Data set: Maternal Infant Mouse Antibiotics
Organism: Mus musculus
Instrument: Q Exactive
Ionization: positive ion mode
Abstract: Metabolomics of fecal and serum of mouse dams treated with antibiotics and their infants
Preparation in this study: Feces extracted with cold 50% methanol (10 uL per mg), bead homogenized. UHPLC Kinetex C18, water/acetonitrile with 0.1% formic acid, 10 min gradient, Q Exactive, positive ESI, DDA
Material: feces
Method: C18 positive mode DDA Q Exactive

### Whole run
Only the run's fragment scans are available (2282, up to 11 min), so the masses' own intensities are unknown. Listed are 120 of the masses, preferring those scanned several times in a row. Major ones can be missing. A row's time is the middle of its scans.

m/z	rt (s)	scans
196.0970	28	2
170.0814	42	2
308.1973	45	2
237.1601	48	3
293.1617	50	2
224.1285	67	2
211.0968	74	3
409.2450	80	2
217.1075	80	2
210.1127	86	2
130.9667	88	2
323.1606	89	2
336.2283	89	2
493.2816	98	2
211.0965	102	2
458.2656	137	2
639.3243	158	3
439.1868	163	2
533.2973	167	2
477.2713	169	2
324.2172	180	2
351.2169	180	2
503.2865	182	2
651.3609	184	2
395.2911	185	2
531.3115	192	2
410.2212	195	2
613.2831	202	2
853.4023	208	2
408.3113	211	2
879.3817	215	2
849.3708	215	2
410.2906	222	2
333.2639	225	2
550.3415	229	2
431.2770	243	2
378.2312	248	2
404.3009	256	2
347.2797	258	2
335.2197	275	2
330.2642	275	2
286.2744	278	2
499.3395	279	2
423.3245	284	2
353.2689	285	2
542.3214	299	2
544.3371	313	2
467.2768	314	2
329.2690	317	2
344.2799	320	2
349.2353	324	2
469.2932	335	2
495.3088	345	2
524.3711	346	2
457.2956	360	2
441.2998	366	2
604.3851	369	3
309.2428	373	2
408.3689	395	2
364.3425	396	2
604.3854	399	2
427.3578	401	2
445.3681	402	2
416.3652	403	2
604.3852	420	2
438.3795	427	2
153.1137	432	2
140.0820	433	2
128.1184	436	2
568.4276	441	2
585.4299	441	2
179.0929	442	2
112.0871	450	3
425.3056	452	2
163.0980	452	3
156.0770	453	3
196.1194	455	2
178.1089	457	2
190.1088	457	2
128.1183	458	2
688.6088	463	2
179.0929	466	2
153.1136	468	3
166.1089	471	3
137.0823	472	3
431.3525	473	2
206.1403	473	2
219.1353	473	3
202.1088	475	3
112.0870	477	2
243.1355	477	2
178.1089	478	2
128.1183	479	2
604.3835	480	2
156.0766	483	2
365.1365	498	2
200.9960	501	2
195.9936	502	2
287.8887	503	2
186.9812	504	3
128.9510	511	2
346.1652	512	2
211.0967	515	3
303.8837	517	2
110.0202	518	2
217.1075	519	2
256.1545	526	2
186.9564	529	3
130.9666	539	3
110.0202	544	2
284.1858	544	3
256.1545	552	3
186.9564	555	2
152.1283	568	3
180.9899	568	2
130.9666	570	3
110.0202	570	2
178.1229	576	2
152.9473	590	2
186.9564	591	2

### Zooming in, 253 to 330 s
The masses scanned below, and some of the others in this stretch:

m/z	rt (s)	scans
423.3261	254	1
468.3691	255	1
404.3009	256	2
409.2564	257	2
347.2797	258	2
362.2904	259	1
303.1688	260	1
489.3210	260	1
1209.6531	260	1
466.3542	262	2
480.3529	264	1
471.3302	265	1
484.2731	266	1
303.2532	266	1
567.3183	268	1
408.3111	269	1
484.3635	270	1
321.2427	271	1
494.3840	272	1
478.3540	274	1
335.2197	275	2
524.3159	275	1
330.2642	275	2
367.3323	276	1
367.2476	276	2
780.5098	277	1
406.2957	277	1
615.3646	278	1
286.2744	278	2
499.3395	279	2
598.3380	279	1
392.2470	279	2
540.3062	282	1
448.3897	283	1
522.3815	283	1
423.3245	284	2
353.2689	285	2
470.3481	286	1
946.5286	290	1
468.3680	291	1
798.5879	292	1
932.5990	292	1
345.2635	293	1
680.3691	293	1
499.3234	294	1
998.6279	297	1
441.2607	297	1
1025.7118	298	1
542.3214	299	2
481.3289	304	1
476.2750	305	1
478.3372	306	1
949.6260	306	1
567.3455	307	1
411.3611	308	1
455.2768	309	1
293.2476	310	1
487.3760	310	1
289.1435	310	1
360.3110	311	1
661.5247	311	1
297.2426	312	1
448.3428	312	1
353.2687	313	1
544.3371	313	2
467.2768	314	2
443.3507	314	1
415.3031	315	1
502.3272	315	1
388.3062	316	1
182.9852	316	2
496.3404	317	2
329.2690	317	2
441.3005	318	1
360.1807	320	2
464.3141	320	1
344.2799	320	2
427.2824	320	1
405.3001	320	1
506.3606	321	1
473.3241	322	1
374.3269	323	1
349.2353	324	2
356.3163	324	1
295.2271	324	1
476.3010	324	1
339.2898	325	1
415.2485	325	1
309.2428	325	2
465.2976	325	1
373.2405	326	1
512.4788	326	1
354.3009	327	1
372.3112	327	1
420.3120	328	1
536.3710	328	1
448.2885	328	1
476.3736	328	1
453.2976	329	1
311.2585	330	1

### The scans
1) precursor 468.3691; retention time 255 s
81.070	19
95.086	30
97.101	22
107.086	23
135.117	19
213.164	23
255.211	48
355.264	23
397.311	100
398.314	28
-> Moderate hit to trihydroxycholestanoic acid, C1CC(C(C)CCCC(C)C(=O)O)C2(C)C(O)CC3C(C(O)CC4CC(O)CCC43C)C12; C27H46O5 as [M+NH4]+. The formula is firmer than the structure. The spectrum does not separate it from CCC1C(O)C2C(CC(O)C3(C)C(C(C)CC(C)C(=O)O)CCC23)C2(C)CCC(O)CC12. Compound class: Steroids and steroid derivatives.
Peak formulas, by exact mass: 397.311 C27H41O2+ | 255.211 C19H27+ | 213.164 C16H21+ | 135.117 C10H15+ | 107.086 C8H11+ | 97.101 C7H13+ | 95.086 C7H11+ | 81.070 C6H9+

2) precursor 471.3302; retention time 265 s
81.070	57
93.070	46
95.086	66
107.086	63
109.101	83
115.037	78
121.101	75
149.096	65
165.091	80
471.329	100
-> Low-mass fragments fit 149.096 C10H13O+, 109.101 C8H13+, 107.086 C8H11+, 95.086 C7H11+, 93.070 C7H9+, 81.070 C6H9+. Formula candidates: C24H48NaO7+, score 0.13.

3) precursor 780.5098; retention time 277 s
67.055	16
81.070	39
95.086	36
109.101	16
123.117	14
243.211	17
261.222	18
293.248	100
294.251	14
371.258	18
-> Low-mass fragments fit 123.117 C9H15+, 109.101 C8H13+, 95.086 C7H11+, 81.070 C6H9+, 67.055 C5H7+.

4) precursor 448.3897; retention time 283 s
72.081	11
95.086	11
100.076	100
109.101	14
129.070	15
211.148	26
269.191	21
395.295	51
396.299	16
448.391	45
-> Low-mass fragments fit 129.070 C10H9+, 109.101 C8H13+, 100.076 C5H10NO+, 95.086 C7H11+, 72.081 C4H10N+.

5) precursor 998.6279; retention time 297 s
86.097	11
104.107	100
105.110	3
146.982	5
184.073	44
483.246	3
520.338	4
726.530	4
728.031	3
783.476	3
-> Low-mass fragments fit 104.107 C5H14NO+, 86.097 C5H12N+. Often a marker: 104.107 (choline); isomers are possible.

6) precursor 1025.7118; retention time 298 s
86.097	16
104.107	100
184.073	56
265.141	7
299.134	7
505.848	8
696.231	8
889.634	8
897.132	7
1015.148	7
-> Low-mass fragments fit 104.107 C5H14NO+, 86.097 C5H12N+. Often a marker: 104.107 (choline); isomers are possible.

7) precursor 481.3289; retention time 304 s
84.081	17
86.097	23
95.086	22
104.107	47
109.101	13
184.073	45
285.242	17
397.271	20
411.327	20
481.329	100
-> Low-mass fragments fit 109.101 C8H13+, 104.107 C5H14NO+, 95.086 C7H11+, 86.097 C5H12N+, 84.081 C5H10N+. Often a marker: 104.107 (choline), 84.081 (lysine or pipecolate immonium); isomers are possible.

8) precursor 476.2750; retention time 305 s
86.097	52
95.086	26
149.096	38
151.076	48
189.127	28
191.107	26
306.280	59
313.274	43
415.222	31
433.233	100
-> Probably LPE 16:0, C21H44NO7P, as [M+Na]+.
Peak formulas, by exact mass: 433.233 C19H39NaO7P+ | 415.222 C19H37NaO6P+ | 313.274 C19H37O3+ | 306.280 C20H36NO+ | 191.107 C12H15O2+ | 189.127 C13H17O+ | 151.076 C9H11O2+ | 149.096 C10H13O+ | 95.086 C7H11+ | 86.097 C5H12N+

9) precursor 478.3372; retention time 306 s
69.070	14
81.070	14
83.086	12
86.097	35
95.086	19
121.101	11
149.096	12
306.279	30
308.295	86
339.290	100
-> Low-mass fragments fit 149.096 C10H13O+, 95.086 C7H11+, 86.097 C5H12N+, 83.086 C6H11+, 81.070 C6H9+, 69.070 C5H9+. Formula candidates: C24H48NO8+, score 0.31.

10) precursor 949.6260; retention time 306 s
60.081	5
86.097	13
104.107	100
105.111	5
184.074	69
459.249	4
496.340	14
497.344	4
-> Low-mass fragments fit 104.107 C5H14NO+, 86.097 C5H12N+, 60.081 C3H10N+. Often a marker: 104.107 (choline); isomers are possible.

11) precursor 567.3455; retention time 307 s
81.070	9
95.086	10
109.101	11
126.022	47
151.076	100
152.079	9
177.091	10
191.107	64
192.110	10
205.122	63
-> Low-mass fragments fit 151.076 C9H11O2+, 109.101 C8H13+, 95.086 C7H11+, 81.070 C6H9+.

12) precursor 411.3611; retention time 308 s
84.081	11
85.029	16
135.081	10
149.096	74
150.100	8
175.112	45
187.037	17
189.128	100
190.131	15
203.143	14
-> Low-mass fragments fit 149.096 C10H13O+, 135.081 C9H11O+, 85.029 C4H5O2+, 84.081 C5H10N+.

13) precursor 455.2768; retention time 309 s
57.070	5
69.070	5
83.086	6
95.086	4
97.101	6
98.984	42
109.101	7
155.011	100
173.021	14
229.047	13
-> Tentatively the lipid LPG O-15:1 (C21H43O8P, [M+H]+).
Peak formulas, by exact mass: 229.047 C6H14O7P+ | 173.021 C3H10O6P+ | 155.011 C3H8O5P+ | 109.101 C8H13+ | 98.984 H4O4P+ | 97.101 C7H13+ | 95.086 C7H11+ | 83.086 C6H11+ | 69.070 C5H9+ | 57.070 C4H9+

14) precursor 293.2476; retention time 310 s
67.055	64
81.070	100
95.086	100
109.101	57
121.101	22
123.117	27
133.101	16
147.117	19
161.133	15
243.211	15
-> Tentatively the lipid FA 18:3 methyl ester (C19H32O2, [M+H]+).
Peak formulas, by exact mass: 243.211 C18H27+ | 161.133 C12H17+ | 147.117 C11H15+ | 133.101 C10H13+ | 123.117 C9H15+ | 109.101 C8H13+ | 95.086 C7H11+ | 81.070 C6H9+ | 67.055 C5H7+

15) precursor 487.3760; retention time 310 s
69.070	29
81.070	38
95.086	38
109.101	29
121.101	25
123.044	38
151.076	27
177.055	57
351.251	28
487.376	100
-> Low-mass fragments fit 123.044 C7H7O2+, 109.101 C8H13+, 95.086 C7H11+, 81.070 C6H9+, 69.070 C5H9+.

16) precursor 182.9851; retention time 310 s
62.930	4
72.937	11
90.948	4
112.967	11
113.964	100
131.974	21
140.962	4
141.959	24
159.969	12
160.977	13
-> Reads as inorganic or metal-containing ion.

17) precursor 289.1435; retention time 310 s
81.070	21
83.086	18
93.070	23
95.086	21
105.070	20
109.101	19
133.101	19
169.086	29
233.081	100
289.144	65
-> Likely formula C17H20O4 ([M+H]+, ion C17H21O4+).
Peak formulas, by exact mass: 289.144 precursor | 233.081 C13H13O4+ | 169.086 C9H13O3+ | 133.101 C10H13+ | 109.101 C8H13+ | 105.070 C8H9+ | 95.086 C7H11+ | 93.070 C7H9+ | 83.086 C6H11+ | 81.070 C6H9+

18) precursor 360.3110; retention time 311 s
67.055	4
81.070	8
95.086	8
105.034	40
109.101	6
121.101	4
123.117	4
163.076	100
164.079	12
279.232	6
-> Tentative composition C20H42NO4+. This ion alone may not settle the call.

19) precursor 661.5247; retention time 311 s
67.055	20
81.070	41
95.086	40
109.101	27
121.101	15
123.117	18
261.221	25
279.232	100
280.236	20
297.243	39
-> Tentative composition C37H73O9+. This ion alone may not settle the call.
Peak formulas, by exact mass: 297.243 C18H33O3+ | 279.232 C18H31O2+ | 261.221 C18H29O+ | 123.117 C9H15+ | 109.101 C8H13+ | 95.086 C7H11+ | 81.070 C6H9+ | 67.055 C5H7+

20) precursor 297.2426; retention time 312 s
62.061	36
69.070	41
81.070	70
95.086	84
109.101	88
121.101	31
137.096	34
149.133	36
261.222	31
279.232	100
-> Tentatively the lipid FA 18:1;O2 (C18H34O4, [M+H-H2O]+).
Peak formulas, by exact mass: 279.232 C18H31O2+ | 261.222 C18H29O+ | 149.133 C11H17+ | 137.096 C9H13O+ | 109.101 C8H13+ | 95.086 C7H11+ | 81.070 C6H9+ | 69.070 C5H9+

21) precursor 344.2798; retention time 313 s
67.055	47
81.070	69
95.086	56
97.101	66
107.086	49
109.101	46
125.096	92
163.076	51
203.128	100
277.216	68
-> Likely formula C19H34O4 ([M+NH4]+, ion C19H38NO4+). Likely class: Fatty Acyls.
Peak formulas, by exact mass: 277.216 C18H29O2+ | 203.128 C10H19O4+ | 163.076 C10H11O2+ | 125.096 C8H13O+ | 109.101 C8H13+ | 107.086 C8H11+ | 97.101 C7H13+ | 95.086 C7H11+ | 81.070 C6H9+ | 67.055 C5H7+

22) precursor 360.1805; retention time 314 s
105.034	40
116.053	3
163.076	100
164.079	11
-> Tentatively Di(propylene glycol) dibenzoate, CC(COCC(C)OC(=O)c1ccccc1)OC(=O)c1ccccc1 (C20H22O5, [M+NH4]+). Likely class: Benzene and substituted derivatives.
Peak formulas, by exact mass: 163.076 C10H11O2+ | 105.034 C7H5O+
Chance of each structure for C20H22O5 [M+NH4]+: Di(propylene glycol) dibenzoate, CC(COCC(C)OC(=O)c1ccccc1)OC(=O)c1ccccc1: 0.63 | 2-(2-benzoyloxypropoxy)propyl benzoate, CC(COC(=O)c1ccccc1)OCC(C)OC(=O)c1ccccc1: 0.14 | 2-(1-benzoyloxypropan-2-yloxy)propyl benzoate, CC(COC(=O)c1ccccc1)OC(C)COC(=O)c1ccccc1: 0.06 | 3-(3-benzoyloxypropoxy)propyl benzoate, O=C(OCCCOCCCOC(=O)c1ccccc1)c1ccccc1: 0.04 | something else: 0.13

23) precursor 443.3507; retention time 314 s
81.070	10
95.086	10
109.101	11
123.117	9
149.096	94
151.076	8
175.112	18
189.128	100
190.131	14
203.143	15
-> Likely formula C29H46O3 ([M+H]+, ion C29H47O3+).
Peak formulas, by exact mass: 203.143 C14H19O+ | 189.128 C13H17O+ | 175.112 C12H15O+ | 151.076 C9H11O2+ | 149.096 C10H13O+ | 123.117 C9H15+ | 109.101 C8H13+ | 95.086 C7H11+ | 81.070 C6H9+
Chance of each structure for C29H46O3 [M+H]+: CC(=CCCC1(C)CCc2c(C)cc(C)c(C)c2O1)CCC=C(C)CCC(O)C(C)(C)O (in silico): 0.12 | CC(C)=CCCC(C)=CCCC(C)=CCCC(C)(O)CCc1c(C)c(O)c(C)c(C)c1O: 0.07 | something else: 0.81

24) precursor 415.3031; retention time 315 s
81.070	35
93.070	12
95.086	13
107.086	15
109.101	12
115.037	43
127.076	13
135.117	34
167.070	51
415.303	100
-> Likely formula C21H44O6 ([M+Na]+, ion C21H44NaO6+). A better scan would help confirm this.
Peak formulas, by exact mass: 415.303 precursor | 135.117 C10H15+ | 127.076 C7H11O2+ | 115.037 C3H8NaO3+ | 109.101 C8H13+ | 107.086 C8H11+ | 95.086 C7H11+ | 93.070 C7H9+ | 81.070 C6H9+

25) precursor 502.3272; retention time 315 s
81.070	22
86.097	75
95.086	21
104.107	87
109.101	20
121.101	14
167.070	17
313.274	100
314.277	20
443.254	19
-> Probably LPC O-16:1, C24H50NO6P, as [M+Na]+. This ion alone may not settle the call.
Peak formulas, by exact mass: 443.254 C21H41NaO6P+ | 313.274 C19H37O3+ | 167.070 C9H11O3+ | 109.101 C8H13+ | 104.107 C5H14NO+ | 95.086 C7H11+ | 86.097 C5H12N+ | 81.070 C6H9+

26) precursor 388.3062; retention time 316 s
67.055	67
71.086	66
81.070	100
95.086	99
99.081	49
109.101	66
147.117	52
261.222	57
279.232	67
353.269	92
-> Likely formula C21H38O5 ([M+NH4]+, ion C21H42NO5+).
Peak formulas, by exact mass: 353.269 C21H37O4+ | 279.232 C18H31O2+ | 261.222 C18H29O+ | 147.117 C11H15+ | 109.101 C8H13+ | 99.081 C6H11O+ | 95.086 C7H11+ | 81.070 C6H9+ | 71.086 C5H11+ | 67.055 C5H7+

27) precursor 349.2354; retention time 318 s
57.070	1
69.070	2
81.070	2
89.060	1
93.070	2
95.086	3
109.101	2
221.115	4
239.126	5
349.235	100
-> Comes out with scan 21, and together they fit one molecule, C19H34O4, as [M+NH4]+ there and [M+Na]+ here. So this ion is probably C19H34NaO4+.
Peak formulas, by exact mass: 349.235 precursor | 239.126 C11H20NaO4+ | 221.115 C11H18NaO3+ | 109.101 C8H13+ | 95.086 C7H11+ | 93.070 C7H9+ | 81.070 C6H9+ | 69.070 C5H9+ | 57.070 C4H9+

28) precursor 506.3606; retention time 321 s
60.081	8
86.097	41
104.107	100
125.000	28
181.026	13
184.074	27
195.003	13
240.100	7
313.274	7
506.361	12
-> Likely formula C26H52NO6P ([M+H]+, ion C26H53NO6P+). Likely class: Glycerophospholipids.
Peak formulas, by exact mass: 506.361 precursor | 313.274 C19H37O3+ | 240.100 C8H19NO5P+ | 184.074 C5H15NO4P+ | 181.026 C5H10O5P+ | 125.000 C2H6O4P+ | 104.107 C5H14NO+ | 86.097 C5H12N+ | 60.081 C3H10N+

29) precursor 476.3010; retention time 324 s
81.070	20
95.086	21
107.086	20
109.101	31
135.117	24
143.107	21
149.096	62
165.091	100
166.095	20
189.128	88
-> The ion is C27H42NO6+.
Peak formulas, by exact mass: 189.128 C13H17O+ | 165.091 C10H13O2+ | 149.096 C10H13O+ | 143.107 C8H15O2+ | 135.117 C10H15+ | 109.101 C8H13+ | 107.086 C8H11+ | 95.086 C7H11+ | 81.070 C6H9+

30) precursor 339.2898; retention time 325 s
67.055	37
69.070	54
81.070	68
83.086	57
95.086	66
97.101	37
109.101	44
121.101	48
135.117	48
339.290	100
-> The ion is C21H39O3+.
Peak formulas, by exact mass: 339.290 precursor | 135.117 C10H15+ | 109.101 C8H13+ | 97.101 C7H13+ | 95.086 C7H11+ | 83.086 C6H11+ | 81.070 C6H9+ | 69.070 C5H9+ | 67.055 C5H7+

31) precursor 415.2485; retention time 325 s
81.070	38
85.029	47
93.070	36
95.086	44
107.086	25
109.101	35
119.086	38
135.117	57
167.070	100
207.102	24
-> The ion is best explained as C25H35O5+.
Peak formulas, by exact mass: 207.102 C12H15O3+ | 167.070 C9H11O3+ | 135.117 C10H15+ | 119.086 C9H11+ | 109.101 C8H13+ | 107.086 C8H11+ | 95.086 C7H11+ | 93.070 C7H9+ | 85.029 C4H5O2+ | 81.070 C6H9+

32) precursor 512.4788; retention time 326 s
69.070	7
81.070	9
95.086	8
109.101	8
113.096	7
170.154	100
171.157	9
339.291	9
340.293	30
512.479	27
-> Low-mass fragments fit 170.154 C10H20NO+, 113.096 C7H13O+, 109.101 C8H13+, 95.086 C7H11+, 81.070 C6H9+, 69.070 C5H9+. Formula candidates: C30H62N3O3+, score 0.33.

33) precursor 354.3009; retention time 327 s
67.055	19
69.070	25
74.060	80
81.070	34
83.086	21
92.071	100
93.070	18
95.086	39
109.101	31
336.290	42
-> The ion is C21H40NO3+.
Peak formulas, by exact mass: 336.290 C21H38NO2+ | 109.101 C8H13+ | 95.086 C7H11+ | 93.070 C7H9+ | 92.071 C3H10NO2+ | 83.086 C6H11+ | 81.070 C6H9+ | 74.060 C3H8NO+ | 69.070 C5H9+ | 67.055 C5H7+

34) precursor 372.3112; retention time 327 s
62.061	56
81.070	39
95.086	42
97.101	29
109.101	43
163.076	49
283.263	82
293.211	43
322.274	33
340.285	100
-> The ion is C21H42NO4+.
Peak formulas, by exact mass: 340.285 C20H38NO3+ | 322.274 C20H36NO2+ | 283.263 C18H35O2+ | 163.076 C10H11O2+ | 109.101 C8H13+ | 97.101 C7H13+ | 95.086 C7H11+ | 81.070 C6H9+ | 62.061 C2H8NO+

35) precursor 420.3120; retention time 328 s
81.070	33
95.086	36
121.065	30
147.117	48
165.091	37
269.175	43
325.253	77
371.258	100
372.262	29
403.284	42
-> Likely formula C25H38O4 ([M+NH4]+, ion C25H42NO4+). Likely class: Steroids and steroid derivatives.
Peak formulas, by exact mass: 403.284 C25H39O4+ | 371.258 C24H35O3+ | 325.253 C23H33O+ | 269.175 C15H25O4+ | 165.091 C10H13O2+ | 147.117 C11H15+ | 121.065 C8H9O+ | 95.086 C7H11+ | 81.070 C6H9+

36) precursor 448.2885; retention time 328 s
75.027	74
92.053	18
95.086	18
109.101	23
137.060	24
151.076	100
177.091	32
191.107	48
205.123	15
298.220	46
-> The ion is C26H42NO3S+.
Peak formulas, by exact mass: 298.220 C17H32NOS+ | 205.123 C13H17O2+ | 191.107 C12H15O2+ | 177.091 C11H13O2+ | 151.076 C9H11O2+ | 137.060 C8H9O2+ | 109.101 C8H13+ | 95.086 C7H11+ | 92.053 C3H10NS+ | 75.027 C3H7S+

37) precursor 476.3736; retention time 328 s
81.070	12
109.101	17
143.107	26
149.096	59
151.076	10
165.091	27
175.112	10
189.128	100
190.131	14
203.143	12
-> The ion is C29H50NO4+. Likely class: Prenol lipids.
Peak formulas, by exact mass: 203.143 C14H19O+ | 189.128 C13H17O+ | 175.112 C12H15O+ | 165.091 C10H13O2+ | 151.076 C9H11O2+ | 149.096 C10H13O+ | 143.107 C8H15O2+ | 109.101 C8H13+ | 81.070 C6H9+

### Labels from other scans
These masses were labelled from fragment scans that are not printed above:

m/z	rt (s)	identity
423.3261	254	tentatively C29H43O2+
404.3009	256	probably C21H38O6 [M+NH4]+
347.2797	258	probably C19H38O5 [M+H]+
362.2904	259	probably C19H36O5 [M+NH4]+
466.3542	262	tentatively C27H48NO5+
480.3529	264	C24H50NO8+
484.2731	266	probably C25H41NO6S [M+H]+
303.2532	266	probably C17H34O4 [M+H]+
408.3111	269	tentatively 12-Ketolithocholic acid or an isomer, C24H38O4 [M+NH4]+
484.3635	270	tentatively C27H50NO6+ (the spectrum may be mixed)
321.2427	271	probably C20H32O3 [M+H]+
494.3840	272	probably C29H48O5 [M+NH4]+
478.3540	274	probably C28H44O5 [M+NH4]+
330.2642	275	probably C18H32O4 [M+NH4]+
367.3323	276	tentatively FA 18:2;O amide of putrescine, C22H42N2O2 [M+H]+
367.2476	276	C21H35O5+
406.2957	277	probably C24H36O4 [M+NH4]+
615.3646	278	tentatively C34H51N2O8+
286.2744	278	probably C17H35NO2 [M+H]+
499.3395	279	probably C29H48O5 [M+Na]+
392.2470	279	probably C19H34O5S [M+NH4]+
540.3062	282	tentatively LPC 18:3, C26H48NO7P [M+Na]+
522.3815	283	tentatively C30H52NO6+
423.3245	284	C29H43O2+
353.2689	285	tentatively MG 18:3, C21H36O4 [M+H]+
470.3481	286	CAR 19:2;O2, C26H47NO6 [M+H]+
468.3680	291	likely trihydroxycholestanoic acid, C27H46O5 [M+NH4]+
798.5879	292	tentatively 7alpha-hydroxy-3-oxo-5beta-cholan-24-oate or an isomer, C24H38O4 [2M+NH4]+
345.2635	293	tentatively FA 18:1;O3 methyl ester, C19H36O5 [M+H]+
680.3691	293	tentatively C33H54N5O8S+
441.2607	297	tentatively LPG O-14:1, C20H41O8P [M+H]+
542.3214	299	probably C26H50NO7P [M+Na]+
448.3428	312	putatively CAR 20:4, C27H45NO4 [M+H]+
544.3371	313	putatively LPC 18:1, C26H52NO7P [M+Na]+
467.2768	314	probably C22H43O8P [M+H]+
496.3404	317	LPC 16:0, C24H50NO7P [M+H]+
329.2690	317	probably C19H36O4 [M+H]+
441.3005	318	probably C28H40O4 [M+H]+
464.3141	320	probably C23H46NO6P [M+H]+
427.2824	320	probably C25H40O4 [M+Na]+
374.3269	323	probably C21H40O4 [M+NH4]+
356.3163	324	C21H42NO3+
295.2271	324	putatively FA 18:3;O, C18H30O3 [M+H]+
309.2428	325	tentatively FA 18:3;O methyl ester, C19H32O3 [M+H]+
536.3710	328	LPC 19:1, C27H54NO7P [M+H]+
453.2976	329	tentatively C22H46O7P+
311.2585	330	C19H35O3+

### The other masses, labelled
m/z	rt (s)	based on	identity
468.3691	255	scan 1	tentatively trihydroxycholestanoic acid or an isomer, C27H46O5 [M+NH4]+
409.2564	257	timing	probably [M+Na]+ of the molecule that gives 404.3009 (C21H38O6)
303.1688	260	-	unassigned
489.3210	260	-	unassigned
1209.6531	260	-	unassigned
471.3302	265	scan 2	unassigned
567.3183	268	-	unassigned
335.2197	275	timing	probably [M+Na]+ of the molecule that gives 330.2642 (C18H32O4)
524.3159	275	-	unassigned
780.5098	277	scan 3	unassigned
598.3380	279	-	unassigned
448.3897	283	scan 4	unassigned
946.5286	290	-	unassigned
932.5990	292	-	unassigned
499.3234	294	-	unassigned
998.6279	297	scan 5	unassigned
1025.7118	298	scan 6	unassigned
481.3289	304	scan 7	unassigned
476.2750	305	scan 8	likely LPE 16:0, C21H44NO7P [M+Na]+
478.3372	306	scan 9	unassigned
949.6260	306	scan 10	unassigned
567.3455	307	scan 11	unassigned
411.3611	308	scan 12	unassigned
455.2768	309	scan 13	tentatively LPG O-15:1, C21H43O8P [M+H]+
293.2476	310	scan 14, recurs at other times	tentatively FA 18:3 methyl ester, C19H32O2 [M+H]+ (perhaps background, or a peak's tail)
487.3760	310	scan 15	unassigned
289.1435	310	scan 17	probably C17H20O4 [M+H]+
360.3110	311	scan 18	tentatively C20H42NO4+
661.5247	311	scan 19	tentatively C37H73O9+
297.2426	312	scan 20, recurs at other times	tentatively FA 18:1;O2, C18H34O4 [M+H-H2O]+ (perhaps background, or a peak's tail)
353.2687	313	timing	probably [M+H-H2O]+ of the molecule that gives 388.3062 (C21H38O5)
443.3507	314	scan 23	probably C29H46O3 [M+H]+
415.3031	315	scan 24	probably C21H44O6 [M+Na]+
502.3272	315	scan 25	likely LPC O-16:1, C24H50NO6P [M+Na]+
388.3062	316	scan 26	probably C21H38O5 [M+NH4]+
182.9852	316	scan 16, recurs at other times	probably an inorganic or metal-containing ion (perhaps background, or a peak's tail)
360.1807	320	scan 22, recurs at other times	tentatively Di(propylene glycol) dibenzoate, C20H22O5 [M+NH4]+, usually a lab contaminant (perhaps background, or a peak's tail)
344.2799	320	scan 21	probably C19H34O4 [M+NH4]+
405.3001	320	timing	probably [M+H]+ of the molecule that gives 427.2824 (C25H40O4)
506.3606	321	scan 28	probably C26H52NO6P [M+H]+
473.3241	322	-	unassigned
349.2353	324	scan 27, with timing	probably [M+Na]+ of the molecule that gives 344.2799 (C19H34O4)
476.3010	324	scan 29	C27H42NO6+
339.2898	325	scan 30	C21H39O3+
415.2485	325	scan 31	C25H35O5+
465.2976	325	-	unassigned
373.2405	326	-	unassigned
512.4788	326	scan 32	unassigned
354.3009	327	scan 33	C21H40NO3+
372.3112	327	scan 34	C21H42NO4+
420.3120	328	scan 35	probably C25H38O4 [M+NH4]+
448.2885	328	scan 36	C26H42NO3S+
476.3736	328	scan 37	C29H50NO4+

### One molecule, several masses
- At 256 s, 2 masses probably come from one molecule, C21H38O6: 404.3009 [M+NH4]+ and 409.2564 [M+Na]+.
- At 275 s, 2 masses probably come from one molecule, C18H32O4: 330.2642 [M+NH4]+ and 335.2197 [M+Na]+.
- At 316 s, 2 masses probably come from one molecule, C21H38O5: 388.3062 [M+NH4]+ and 353.2687 [M+H-H2O]+.
- At 320 s, 2 masses probably come from one molecule, C19H34O4: 344.2799 [M+NH4]+ and 349.2353 [M+Na]+.
- At 320 s, 2 masses probably come from one molecule, C25H40O4: 427.2824 [M+Na]+ and 405.3001 [M+H]+.